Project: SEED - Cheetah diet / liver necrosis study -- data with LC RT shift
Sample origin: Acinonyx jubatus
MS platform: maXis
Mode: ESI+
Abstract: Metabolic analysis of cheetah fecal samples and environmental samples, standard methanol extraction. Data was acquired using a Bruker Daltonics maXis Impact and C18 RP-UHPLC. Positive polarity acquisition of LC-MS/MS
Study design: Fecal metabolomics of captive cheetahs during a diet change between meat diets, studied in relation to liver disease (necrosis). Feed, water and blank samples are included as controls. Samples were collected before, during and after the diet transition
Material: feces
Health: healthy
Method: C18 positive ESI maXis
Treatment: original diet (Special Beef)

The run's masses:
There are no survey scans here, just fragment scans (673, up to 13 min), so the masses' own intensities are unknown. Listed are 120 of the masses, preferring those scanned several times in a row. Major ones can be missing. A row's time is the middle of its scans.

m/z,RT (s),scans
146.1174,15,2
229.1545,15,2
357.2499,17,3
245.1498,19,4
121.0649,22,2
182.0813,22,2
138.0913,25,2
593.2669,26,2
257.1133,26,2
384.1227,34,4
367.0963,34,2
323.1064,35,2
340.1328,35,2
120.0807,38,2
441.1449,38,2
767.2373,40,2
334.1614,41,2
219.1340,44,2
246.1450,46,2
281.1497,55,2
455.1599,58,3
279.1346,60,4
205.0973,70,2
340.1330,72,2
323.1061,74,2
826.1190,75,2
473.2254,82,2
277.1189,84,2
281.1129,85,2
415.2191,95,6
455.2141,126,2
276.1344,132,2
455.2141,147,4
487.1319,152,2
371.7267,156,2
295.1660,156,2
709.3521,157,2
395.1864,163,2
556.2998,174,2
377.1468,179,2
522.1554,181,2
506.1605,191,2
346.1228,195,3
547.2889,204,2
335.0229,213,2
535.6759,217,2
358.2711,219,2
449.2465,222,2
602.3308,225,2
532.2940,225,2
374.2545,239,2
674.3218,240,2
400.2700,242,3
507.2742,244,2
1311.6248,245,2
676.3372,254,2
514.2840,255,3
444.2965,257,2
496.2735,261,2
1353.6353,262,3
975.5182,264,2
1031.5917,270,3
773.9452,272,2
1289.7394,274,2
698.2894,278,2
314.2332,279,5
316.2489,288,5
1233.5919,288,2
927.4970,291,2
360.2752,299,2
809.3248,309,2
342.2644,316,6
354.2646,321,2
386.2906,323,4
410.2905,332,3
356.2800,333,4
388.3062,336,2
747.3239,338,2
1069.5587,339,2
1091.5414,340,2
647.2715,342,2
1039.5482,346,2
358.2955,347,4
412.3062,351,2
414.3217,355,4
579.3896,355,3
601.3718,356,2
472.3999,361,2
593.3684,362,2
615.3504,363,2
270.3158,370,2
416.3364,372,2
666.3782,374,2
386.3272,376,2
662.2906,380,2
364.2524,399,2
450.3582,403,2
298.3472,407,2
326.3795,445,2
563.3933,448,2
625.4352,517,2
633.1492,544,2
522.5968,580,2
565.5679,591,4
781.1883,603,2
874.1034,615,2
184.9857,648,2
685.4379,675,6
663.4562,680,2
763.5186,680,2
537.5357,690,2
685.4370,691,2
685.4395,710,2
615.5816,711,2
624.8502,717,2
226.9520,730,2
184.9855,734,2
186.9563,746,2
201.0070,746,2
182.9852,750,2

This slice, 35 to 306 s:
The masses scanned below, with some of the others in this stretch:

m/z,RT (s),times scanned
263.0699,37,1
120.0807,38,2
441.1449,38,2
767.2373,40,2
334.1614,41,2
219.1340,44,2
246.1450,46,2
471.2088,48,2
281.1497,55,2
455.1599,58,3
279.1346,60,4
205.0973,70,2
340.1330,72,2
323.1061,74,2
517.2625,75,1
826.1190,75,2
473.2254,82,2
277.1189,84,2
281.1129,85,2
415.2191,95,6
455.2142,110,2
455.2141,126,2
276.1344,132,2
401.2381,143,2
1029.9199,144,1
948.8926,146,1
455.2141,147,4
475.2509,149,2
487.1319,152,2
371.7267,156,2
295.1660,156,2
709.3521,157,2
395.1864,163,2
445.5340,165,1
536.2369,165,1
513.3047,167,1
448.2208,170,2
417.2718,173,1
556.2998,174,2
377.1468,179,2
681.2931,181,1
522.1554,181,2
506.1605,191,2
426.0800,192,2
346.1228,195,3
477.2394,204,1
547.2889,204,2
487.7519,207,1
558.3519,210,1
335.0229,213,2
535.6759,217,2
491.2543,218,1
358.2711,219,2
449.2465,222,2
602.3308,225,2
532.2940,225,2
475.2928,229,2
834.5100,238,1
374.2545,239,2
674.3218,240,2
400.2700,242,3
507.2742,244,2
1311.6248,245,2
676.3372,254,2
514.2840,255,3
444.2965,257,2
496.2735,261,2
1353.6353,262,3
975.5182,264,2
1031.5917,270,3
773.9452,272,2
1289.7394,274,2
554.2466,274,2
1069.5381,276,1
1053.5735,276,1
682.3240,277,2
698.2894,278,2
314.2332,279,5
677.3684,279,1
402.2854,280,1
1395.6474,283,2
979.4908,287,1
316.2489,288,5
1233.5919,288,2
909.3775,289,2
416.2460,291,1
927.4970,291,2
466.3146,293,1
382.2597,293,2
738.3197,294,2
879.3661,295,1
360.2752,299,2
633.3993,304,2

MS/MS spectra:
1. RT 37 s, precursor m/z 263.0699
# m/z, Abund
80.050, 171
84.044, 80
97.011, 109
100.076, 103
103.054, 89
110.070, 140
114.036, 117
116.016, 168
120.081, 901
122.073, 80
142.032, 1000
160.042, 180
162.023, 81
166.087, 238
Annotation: Candidate ion formulas, none certain: C9H15N2O5S+ 0.48. By mass alone: 120.081 C8H10N+, 100.076 C5H10NO+, 84.044 C4H6NO+, 80.050 C5H6N+.

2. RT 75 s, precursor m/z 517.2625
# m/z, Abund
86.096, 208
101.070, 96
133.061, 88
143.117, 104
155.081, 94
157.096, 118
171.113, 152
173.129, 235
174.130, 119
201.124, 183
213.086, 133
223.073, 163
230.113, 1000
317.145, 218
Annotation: By mass alone: 86.096 C5H12N+.

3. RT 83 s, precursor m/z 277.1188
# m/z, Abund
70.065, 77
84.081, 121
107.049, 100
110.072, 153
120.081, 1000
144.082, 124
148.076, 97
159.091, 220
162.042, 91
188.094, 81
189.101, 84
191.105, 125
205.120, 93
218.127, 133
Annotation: Ion C14H17N2O4+, likely [M+H]+ of C14H16N2O4; structure open. Confidence 0.71. Class: Carboxylic acids and derivatives.
Chance of each structure for C14H18N2O5 [M+H-H2O]+: Glutamylphenylalanine, NC(CCC(=O)NC(Cc1ccccc1)C(=O)O)C(=O)O: 0.12 | not listed: 0.88
Peak assignments: 159.091 C10H11N2+ | 148.076 C9H10NO+ | 144.082 C10H10N+ | 120.081 C8H10N+ | 107.049 C7H7O+ | 84.081 C5H10N+ | 70.065 C4H8N+

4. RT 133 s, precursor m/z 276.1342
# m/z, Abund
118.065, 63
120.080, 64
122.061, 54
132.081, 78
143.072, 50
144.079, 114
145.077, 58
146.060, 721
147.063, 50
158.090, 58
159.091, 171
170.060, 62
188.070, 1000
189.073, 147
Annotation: The ion is C14H18N3O3+.

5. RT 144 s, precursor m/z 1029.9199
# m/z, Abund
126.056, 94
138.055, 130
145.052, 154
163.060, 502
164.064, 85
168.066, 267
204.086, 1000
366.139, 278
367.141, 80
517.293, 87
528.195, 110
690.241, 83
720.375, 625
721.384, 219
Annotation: By mass alone: 168.066 C8H10NO3+, 138.055 C7H8NO2+, 126.056 C6H8NO2+.

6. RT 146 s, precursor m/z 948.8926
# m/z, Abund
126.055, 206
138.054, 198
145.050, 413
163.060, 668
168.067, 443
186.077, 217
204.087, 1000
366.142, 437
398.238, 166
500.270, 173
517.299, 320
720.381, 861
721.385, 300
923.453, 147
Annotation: By mass alone: 126.055 C6H8NO2+.

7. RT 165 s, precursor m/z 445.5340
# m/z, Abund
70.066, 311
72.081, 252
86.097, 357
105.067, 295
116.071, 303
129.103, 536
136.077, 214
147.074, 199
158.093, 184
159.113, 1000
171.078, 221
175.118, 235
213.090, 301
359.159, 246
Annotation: By mass alone: 159.113 C7H15N2O2+, 136.077 C8H10NO+, 116.071 C5H10NO2+, 72.081 C4H10N+, 70.066 C4H8N+.

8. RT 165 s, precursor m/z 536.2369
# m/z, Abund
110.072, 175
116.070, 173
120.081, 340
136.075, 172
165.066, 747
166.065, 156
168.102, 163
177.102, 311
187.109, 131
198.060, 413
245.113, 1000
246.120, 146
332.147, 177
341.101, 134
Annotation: Ion C24H34N5O9+, likely [M+H]+ of C24H33N5O9; structure open. This scan alone may not settle the call. Confidence 0.76.
Chance of each structure for C24H33N5O9 [M+H]+: NCC(=O)NC(Cc1ccccc1)C(=O)NC(CO)C(=O)N1CCCC1C(=O)NC(CCC(=O)O)C(=O)O (in silico): 0.16 | not listed: 0.84
Peak assignments: 246.120 C8H16N5O4+ | 245.113 C10H17N2O5+ | 187.109 C8H15N2O3+ | 177.102 C10H13N2O+ | 168.102 C9H14NO2+ | 166.065 C12H8N+ | 165.066 C8H9N2O2+ | 136.075 C8H10NO+ | 120.081 C8H10N+ | 116.070 C5H10NO2+ | 110.072 C5H8N3+

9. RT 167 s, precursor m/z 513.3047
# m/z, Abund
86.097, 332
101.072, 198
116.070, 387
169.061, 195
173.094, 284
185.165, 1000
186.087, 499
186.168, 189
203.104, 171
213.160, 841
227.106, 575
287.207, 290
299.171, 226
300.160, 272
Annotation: Ion C23H41N6O7+, likely [M+H]+ of C23H40N6O7; structure open. Confidence 0.83.
Peak assignments: 299.171 C13H23N4O4+ | 287.207 C13H27N4O3+ | 213.160 C11H21N2O2+ | 203.104 C9H11N6+ | 186.087 C7H12N3O3+ | 185.165 C10H21N2O+ | 169.061 C7H9N2O3+ | 116.070 C5H10NO2+ | 101.072 C4H9N2O+ | 86.097 C5H12N+

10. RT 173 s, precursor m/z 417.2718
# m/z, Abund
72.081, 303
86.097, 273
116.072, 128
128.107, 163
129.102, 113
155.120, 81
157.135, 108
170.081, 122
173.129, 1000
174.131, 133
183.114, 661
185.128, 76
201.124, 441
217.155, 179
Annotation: Ion C19H37N4O6+, likely [M+H]+ of C19H36N4O6; structure open. Confidence 0.72.
Peak assignments: 217.155 C10H21N2O3+ | 201.124 C9H17N2O3+ | 185.128 C9H17N2O2+ | 173.129 C8H17N2O2+ | 170.081 C8H12NO3+ | 129.102 C6H13N2O+ | 128.107 C7H14NO+ | 116.072 C5H10NO2+ | 86.097 C5H12N+ | 72.081 C4H10N+

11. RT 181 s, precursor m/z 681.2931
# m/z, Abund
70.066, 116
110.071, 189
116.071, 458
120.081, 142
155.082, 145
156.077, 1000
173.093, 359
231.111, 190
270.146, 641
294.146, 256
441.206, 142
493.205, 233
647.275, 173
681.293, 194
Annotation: By mass alone: 173.093 C7H13N2O3+, 155.082 C7H11N2O2+, 120.081 C8H10N+, 116.071 C5H10NO2+, 110.071 C5H8N3+.

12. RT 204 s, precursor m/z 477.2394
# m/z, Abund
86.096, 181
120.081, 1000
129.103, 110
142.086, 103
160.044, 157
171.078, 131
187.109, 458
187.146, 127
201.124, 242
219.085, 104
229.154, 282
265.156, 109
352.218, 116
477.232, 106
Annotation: By mass alone: 129.103 C6H13N2O+, 120.081 C8H10N+, 86.096 C5H12N+.

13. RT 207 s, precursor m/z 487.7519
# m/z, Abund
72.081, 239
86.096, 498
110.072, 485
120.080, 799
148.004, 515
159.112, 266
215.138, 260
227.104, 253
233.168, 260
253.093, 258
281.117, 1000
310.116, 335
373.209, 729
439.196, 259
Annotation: By mass alone: 86.096 C5H12N+, 72.081 C4H10N+.

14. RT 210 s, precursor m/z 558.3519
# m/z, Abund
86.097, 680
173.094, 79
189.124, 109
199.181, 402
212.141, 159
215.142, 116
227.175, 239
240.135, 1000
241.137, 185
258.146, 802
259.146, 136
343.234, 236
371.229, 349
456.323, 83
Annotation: Tentative composition C26H48N5O8+. The call may need more than this one scan. Confidence 0.53.
Peak assignments: 371.229 C17H31N4O5+ | 343.234 C16H31N4O4+ | 258.146 C11H20N3O4+ | 240.135 C11H18N3O3+ | 215.142 C13H17N3+• | 199.181 C11H23N2O+ | 189.124 C8H17N2O3+ | 86.097 C5H12N+

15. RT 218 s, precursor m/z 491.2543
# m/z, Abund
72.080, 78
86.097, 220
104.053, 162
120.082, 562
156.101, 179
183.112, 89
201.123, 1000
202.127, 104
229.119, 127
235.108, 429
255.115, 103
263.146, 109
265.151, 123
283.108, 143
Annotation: Tentative composition C21H39N4O7S+. Confidence 0.53.
Peak assignments: 283.108 C8H19N4O5S+ | 265.151 C9H21N4O5+ | 263.146 C16H23OS+ | 235.108 C12H15N2O3+ | 229.119 C10H17N2O4+ | 201.123 C9H17N2O3+ | 183.112 C9H15N2O2+ | 156.101 C8H14NO2+ | 120.082 C8H10N+ | 104.053 C4H10NS+ | 86.097 C5H12N+

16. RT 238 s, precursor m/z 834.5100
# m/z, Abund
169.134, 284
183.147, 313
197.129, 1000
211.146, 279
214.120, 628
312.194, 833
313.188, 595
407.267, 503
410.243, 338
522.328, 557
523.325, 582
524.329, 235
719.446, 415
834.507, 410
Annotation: Tentative composition C40H68N9O10+. Another ion of the same compound would help confirm this. Confidence 0.61.
Peak assignments: 834.507 precursor | 197.129 C10H17N2O2+ | 169.134 C9H17N2O+

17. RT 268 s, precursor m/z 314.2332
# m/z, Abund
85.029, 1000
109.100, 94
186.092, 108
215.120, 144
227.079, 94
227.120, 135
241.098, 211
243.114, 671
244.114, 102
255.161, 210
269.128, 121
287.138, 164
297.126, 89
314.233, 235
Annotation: The ion is C17H32NO4+. Some main peaks are unassigned, so the spectrum may be mixed.

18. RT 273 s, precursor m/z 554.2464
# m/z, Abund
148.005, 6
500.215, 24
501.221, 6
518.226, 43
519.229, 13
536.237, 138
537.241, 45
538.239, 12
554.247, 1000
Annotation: Candidate ion formulas, none certain: C23H40NO14+ 0.77. The first would be C23H39NO14 as [M+H]+. Under C23H40NO14+: assigned ions: 536.237 C23H38NO13+, 518.226 C23H36NO12+, 500.215 C23H34NO11+. Mass differences fit H2O to 536.237, 2 H2O to 518.226, 3 H2O to 500.215.

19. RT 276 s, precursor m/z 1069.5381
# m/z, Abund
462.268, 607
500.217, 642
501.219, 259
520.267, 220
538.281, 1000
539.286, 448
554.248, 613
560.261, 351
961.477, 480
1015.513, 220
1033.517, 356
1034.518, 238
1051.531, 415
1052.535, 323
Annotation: Mass differences fit H2O to 1051.531, 2 H2O to 1033.517.

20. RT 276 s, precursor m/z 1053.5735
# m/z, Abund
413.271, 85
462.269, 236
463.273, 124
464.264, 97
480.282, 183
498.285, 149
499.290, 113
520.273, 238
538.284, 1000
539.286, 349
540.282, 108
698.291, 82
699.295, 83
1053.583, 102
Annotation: The ion is C52H90N2NaO14S2+. Some main peaks are unassigned, so the spectrum may be mixed.

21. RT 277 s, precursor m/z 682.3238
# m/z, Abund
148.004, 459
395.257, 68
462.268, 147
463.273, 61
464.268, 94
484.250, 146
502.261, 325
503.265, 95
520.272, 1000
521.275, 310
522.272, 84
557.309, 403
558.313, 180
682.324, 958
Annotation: Ion C32H53NNaO11S+, likely [M+Na]+ of C32H53NO11S; structure open. Confidence 0.89. Class: Steroids and steroid derivatives.
Chance of each structure for C32H53NO11S [M+Na]+: CC(CCC(=O)NCCS(=O)(=O)O)C1CCC2C3C(=O)CC4CC(OC5OC(CO)C(O)C(O)C5O)CCC4(C)C3CCC12C (in silico): 0.14 | CC(CCC(=O)NCCS(=O)(=O)O)C1CCC2C3C(OC4OC(CO)C(O)C(O)C4O)CC4CC(=O)CCC4(C)C3CCC12C (in silico): 0.04 | not listed: 0.82
Peak assignments: 682.324 precursor | 557.309 C30H46NaO8+ | 520.272 C26H43NNaO6S+ | 502.261 C26H41NNaO5S+ | 395.257 C24H36NaO3+

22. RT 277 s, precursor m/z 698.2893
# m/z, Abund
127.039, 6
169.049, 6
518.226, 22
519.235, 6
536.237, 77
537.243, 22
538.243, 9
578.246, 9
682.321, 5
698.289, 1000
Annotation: Mass differences fit C6H10O5 to 536.237, C6H12O6 to 518.226.

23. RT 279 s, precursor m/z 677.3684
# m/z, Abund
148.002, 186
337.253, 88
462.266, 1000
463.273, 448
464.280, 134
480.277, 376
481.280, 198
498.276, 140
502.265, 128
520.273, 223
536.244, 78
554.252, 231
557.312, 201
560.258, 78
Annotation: Elutes with scan 21, and together they fit one molecule, C32H53NO11S, as [M+Na]+ there and [M+NH4]+ here. That would make the ion C32H57N2O11S+.
Peak assignments: 554.252 C23H42N2O11S+• | 520.273 C25H44O9S+• | 502.265 C24H40NO10+ | 498.276 C25H42N2O6S+• | 464.280 C29H38NO4+ | 463.273 C23H43O7S+

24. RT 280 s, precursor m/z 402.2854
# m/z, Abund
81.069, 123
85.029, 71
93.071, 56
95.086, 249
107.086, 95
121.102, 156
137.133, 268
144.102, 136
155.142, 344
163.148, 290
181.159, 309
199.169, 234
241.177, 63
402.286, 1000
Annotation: Ion C21H40NO6+, likely [M+H]+ of C21H39NO6; structure open. Confidence 0.89.
Peak assignments: 402.286 precursor | 199.169 C12H23O2+ | 181.159 C12H21O+ | 163.148 C12H19+ | 155.142 C10H19O+ | 144.102 C7H14NO2+ | 137.133 C10H17+ | 121.102 C9H13+ | 107.086 C8H11+ | 95.086 C7H11+ | 93.071 C7H9+ | 85.029 C4H5O2+ | 81.069 C6H9+

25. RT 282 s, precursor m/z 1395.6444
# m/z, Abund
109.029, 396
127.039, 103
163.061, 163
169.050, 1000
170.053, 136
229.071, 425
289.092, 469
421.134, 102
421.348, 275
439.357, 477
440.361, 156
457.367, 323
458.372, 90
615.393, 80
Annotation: Tentative composition C70H95N10O16S2+. Another ion of the same compound would help confirm this. Confidence 0.63.
Peak assignments: 127.039 C6H7O3+ | 109.029 C6H5O2+

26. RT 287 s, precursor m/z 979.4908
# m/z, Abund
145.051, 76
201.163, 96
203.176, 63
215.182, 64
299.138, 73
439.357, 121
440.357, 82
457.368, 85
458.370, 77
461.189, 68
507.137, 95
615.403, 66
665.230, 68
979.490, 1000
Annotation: Ion C48H76NaO19+, likely [M+Na]+ of C48H76O19; structure open. This scan alone may not settle the call. Confidence 0.77.
Peak assignments: 979.490 precursor | 615.403 C38H56NaO5+ | 457.368 C30H49O3+ | 201.163 C15H21+

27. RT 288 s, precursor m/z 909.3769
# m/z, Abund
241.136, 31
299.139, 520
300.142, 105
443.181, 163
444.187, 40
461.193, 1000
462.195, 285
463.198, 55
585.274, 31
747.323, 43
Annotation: Tentative composition C45H57N4O16+. Confidence 0.59.
Peak assignments: 461.193 C23H29N2O8+ | 299.139 C17H19N2O3+

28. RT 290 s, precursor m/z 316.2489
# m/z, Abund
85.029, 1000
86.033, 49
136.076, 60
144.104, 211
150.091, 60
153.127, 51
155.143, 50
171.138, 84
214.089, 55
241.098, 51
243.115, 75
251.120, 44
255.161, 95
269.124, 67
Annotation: The ion is C17H34NO4+. Confidence 1.00. Class: Fatty Acyls.
Peak assignments: 171.138 C10H19O2+ | 155.143 C10H19O+ | 153.127 C10H17O+ | 136.076 C8H10NO+ | 85.029 C4H5O2+

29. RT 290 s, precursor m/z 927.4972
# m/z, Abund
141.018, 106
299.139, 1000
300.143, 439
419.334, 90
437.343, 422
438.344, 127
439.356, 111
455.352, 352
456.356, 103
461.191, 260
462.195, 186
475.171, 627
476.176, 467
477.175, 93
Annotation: Ion C47H75O18+, likely [M+H]+ of C47H74O18; structure open. Confidence 0.83.
Peak assignments: 475.171 C35H23O2+ | 461.191 C35H25O+ | 455.352 C30H47O3+ | 439.356 C30H47O2+ | 437.343 C30H45O2+ | 141.018 C6H5O4+

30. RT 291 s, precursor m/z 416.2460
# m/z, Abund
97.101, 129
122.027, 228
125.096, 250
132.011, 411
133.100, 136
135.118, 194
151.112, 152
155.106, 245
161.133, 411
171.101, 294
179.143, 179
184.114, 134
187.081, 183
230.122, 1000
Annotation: By mass alone: 161.133 C12H17+, 151.112 C10H15O+, 97.101 C7H13+.

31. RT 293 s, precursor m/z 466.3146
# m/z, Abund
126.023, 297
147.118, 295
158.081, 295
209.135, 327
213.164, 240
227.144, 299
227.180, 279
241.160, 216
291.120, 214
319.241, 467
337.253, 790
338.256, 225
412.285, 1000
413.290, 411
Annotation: [M+H]+ of C26H43NO6, probably glycocholic acid, CC(CCC(=O)NCC(=O)O)C1CCC2C3C(O)CC4CC(O)CCC4(C)C3CC(O)C12C. Confidence 0.86. Class: Steroids and steroid derivatives.
Chance of each structure for C26H43NO6 [M+H]+: glycocholic acid, CC(CCC(=O)NCC(=O)O)C1CCC2C3C(O)CC4CC(O)CCC4(C)C3CC(O)C12C: 0.86 | not listed: 0.14
Peak assignments: 412.285 C26H38NO3+ (loss of 3 H2O) | 337.253 C24H33O+ | 227.180 C17H23+ | 227.144 C16H19O+ | 213.164 C16H21+ | 158.081 C7H12NO3+ | 147.118 C11H15+

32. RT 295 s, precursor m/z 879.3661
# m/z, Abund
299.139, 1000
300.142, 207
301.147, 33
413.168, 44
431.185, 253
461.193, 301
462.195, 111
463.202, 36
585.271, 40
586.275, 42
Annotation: Ion C44H55N4O15+, likely [M+H]+ of C44H54N4O15; structure open. Confidence 0.74.
Peak assignments: 461.193 C23H29N2O8+ | 413.168 C17H25N4O8+ | 299.139 C17H19N2O3+

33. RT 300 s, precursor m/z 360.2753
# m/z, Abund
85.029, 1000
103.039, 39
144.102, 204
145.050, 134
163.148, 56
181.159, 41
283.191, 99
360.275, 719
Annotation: Lipid: CAR 12:0;O (C19H37NO5, [M+H]+). Only the carbons, unsaturation and extra oxygens of the chain are known.
Peak assignments: 360.275 precursor | 283.191 C16H27O4+ | 181.159 C12H21O+ | 163.148 C12H19+ | 145.050 C6H9O4+ | 144.102 C7H14NO2+ | 85.029 C4H5O2+

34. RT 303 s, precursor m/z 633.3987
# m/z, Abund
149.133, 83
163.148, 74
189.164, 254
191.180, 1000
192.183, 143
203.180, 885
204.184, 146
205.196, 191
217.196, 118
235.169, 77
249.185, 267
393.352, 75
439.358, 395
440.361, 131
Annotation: [M+H]+ of C36H56O9; probably Calenduloside E, CC1(C)CCC2(C(=O)O)CCC3(C)C(=CCC4C5(C)CCC(OC6OC(C(=O)O)C(O)C(O)C6O)C(C)(C)C5CCC43C)C2C1 or a near isomer. Confidence 0.79. Class: Prenol lipids.
Peak assignments: 439.358 C30H47O2+ | 393.352 C29H45+ | 249.185 C16H25O2+ | 235.169 C15H23O2+ | 217.196 C16H25+ | 205.196 C15H25+ | 203.180 C15H23+ | 191.180 C14H23+ | 189.164 C14H21+ | 163.148 C12H19+ | 149.133 C11H17+

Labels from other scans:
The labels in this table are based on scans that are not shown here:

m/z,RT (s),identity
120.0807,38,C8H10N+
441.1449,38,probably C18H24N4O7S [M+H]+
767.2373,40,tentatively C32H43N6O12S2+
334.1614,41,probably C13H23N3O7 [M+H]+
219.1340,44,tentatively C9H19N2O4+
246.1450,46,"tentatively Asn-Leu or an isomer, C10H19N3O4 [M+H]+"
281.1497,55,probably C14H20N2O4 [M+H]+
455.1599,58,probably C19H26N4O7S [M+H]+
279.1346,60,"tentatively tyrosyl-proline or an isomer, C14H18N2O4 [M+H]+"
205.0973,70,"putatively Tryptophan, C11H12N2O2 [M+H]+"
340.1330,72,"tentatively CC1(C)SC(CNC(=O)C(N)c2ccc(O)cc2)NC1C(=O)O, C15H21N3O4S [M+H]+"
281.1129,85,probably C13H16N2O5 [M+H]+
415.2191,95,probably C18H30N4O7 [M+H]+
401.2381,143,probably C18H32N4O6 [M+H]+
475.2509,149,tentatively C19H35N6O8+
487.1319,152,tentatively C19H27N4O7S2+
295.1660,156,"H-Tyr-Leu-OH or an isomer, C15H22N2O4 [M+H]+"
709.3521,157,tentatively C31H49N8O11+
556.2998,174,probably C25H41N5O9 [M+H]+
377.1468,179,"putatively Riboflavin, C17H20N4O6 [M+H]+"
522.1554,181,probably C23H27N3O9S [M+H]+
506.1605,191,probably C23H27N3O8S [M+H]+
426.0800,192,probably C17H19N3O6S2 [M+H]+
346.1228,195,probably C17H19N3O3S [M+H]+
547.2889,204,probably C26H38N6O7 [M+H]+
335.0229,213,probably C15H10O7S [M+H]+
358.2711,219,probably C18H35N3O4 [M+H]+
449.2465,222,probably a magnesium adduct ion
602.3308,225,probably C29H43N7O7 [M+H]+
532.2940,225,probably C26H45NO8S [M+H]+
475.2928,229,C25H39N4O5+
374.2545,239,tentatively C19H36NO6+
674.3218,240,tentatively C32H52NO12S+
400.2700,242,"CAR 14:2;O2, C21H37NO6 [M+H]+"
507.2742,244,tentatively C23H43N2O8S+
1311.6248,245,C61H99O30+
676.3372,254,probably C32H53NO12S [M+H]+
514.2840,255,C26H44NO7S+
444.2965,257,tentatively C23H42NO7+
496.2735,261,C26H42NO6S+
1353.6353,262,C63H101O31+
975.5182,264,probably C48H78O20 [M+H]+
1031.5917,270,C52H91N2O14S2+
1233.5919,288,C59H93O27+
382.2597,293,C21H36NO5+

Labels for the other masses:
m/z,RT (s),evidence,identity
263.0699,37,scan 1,unlabelled
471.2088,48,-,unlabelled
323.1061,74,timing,probably [M+H-NH3]+ of the molecule that gives 340.1330 (tentatively CC1(C)SC(CNC(=O)C(N)c2ccc(O)cc2)NC1C(=O)O)
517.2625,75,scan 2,unlabelled
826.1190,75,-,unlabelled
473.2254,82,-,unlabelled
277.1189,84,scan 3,probably C14H16N2O4 [M+H]+
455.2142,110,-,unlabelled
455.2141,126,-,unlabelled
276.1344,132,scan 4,probably C14H18N3O3+
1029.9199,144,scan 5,unlabelled
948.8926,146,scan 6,unlabelled
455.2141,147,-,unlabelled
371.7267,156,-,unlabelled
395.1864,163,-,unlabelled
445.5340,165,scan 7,unlabelled
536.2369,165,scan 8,probably C24H33N5O9 [M+H]+
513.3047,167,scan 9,probably C23H40N6O7 [M+H]+
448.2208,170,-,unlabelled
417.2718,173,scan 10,probably C19H36N4O6 [M+H]+
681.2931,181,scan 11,unlabelled
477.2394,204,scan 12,unlabelled
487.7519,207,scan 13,unlabelled
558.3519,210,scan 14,tentatively C26H48N5O8+
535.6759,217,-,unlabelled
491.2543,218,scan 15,tentatively C21H39N4O7S+
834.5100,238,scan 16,tentatively C40H68N9O10+
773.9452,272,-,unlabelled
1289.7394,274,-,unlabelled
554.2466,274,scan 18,unlabelled
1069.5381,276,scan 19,unlabelled
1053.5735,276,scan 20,probably C52H90N2NaO14S2+ (the spectrum may be mixed)
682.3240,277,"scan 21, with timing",probably [M+Na]+ of the molecule that gives 677.3684 (C32H53NO11S)
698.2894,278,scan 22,unlabelled
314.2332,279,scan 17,probably C17H32NO4+ (the spectrum may be mixed)
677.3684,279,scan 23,probably C32H53NO11S [M+NH4]+
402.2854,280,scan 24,probably C21H39NO6 [M+H]+
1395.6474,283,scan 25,tentatively C70H95N10O16S2+
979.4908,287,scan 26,probably C48H76O19 [M+Na]+
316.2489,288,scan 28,C17H34NO4+
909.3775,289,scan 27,tentatively C45H57N4O16+
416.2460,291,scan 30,unlabelled
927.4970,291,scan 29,probably C47H74O18 [M+H]+
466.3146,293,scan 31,"likely glycocholic acid, C26H43NO6 [M+H]+"
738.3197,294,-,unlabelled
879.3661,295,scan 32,probably C44H54N4O15 [M+H]+
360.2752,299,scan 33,"CAR 12:0;O, C19H37NO5 [M+H]+"
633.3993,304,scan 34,"likely Calenduloside E or an isomer, C36H56O9 [M+H]+"

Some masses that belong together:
- At 72 s, 2 masses probably come from one molecule, tentatively CC1(C)SC(CNC(=O)C(N)c2ccc(O)cc2)NC1C(=O)O (C15H21N3O4S): 340.1330 [M+H]+ and 323.1061 [M+H-NH3]+.
- At 279 s, 2 masses probably come from one molecule, C32H53NO11S: 677.3684 [M+NH4]+ and 682.3240 [M+Na]+.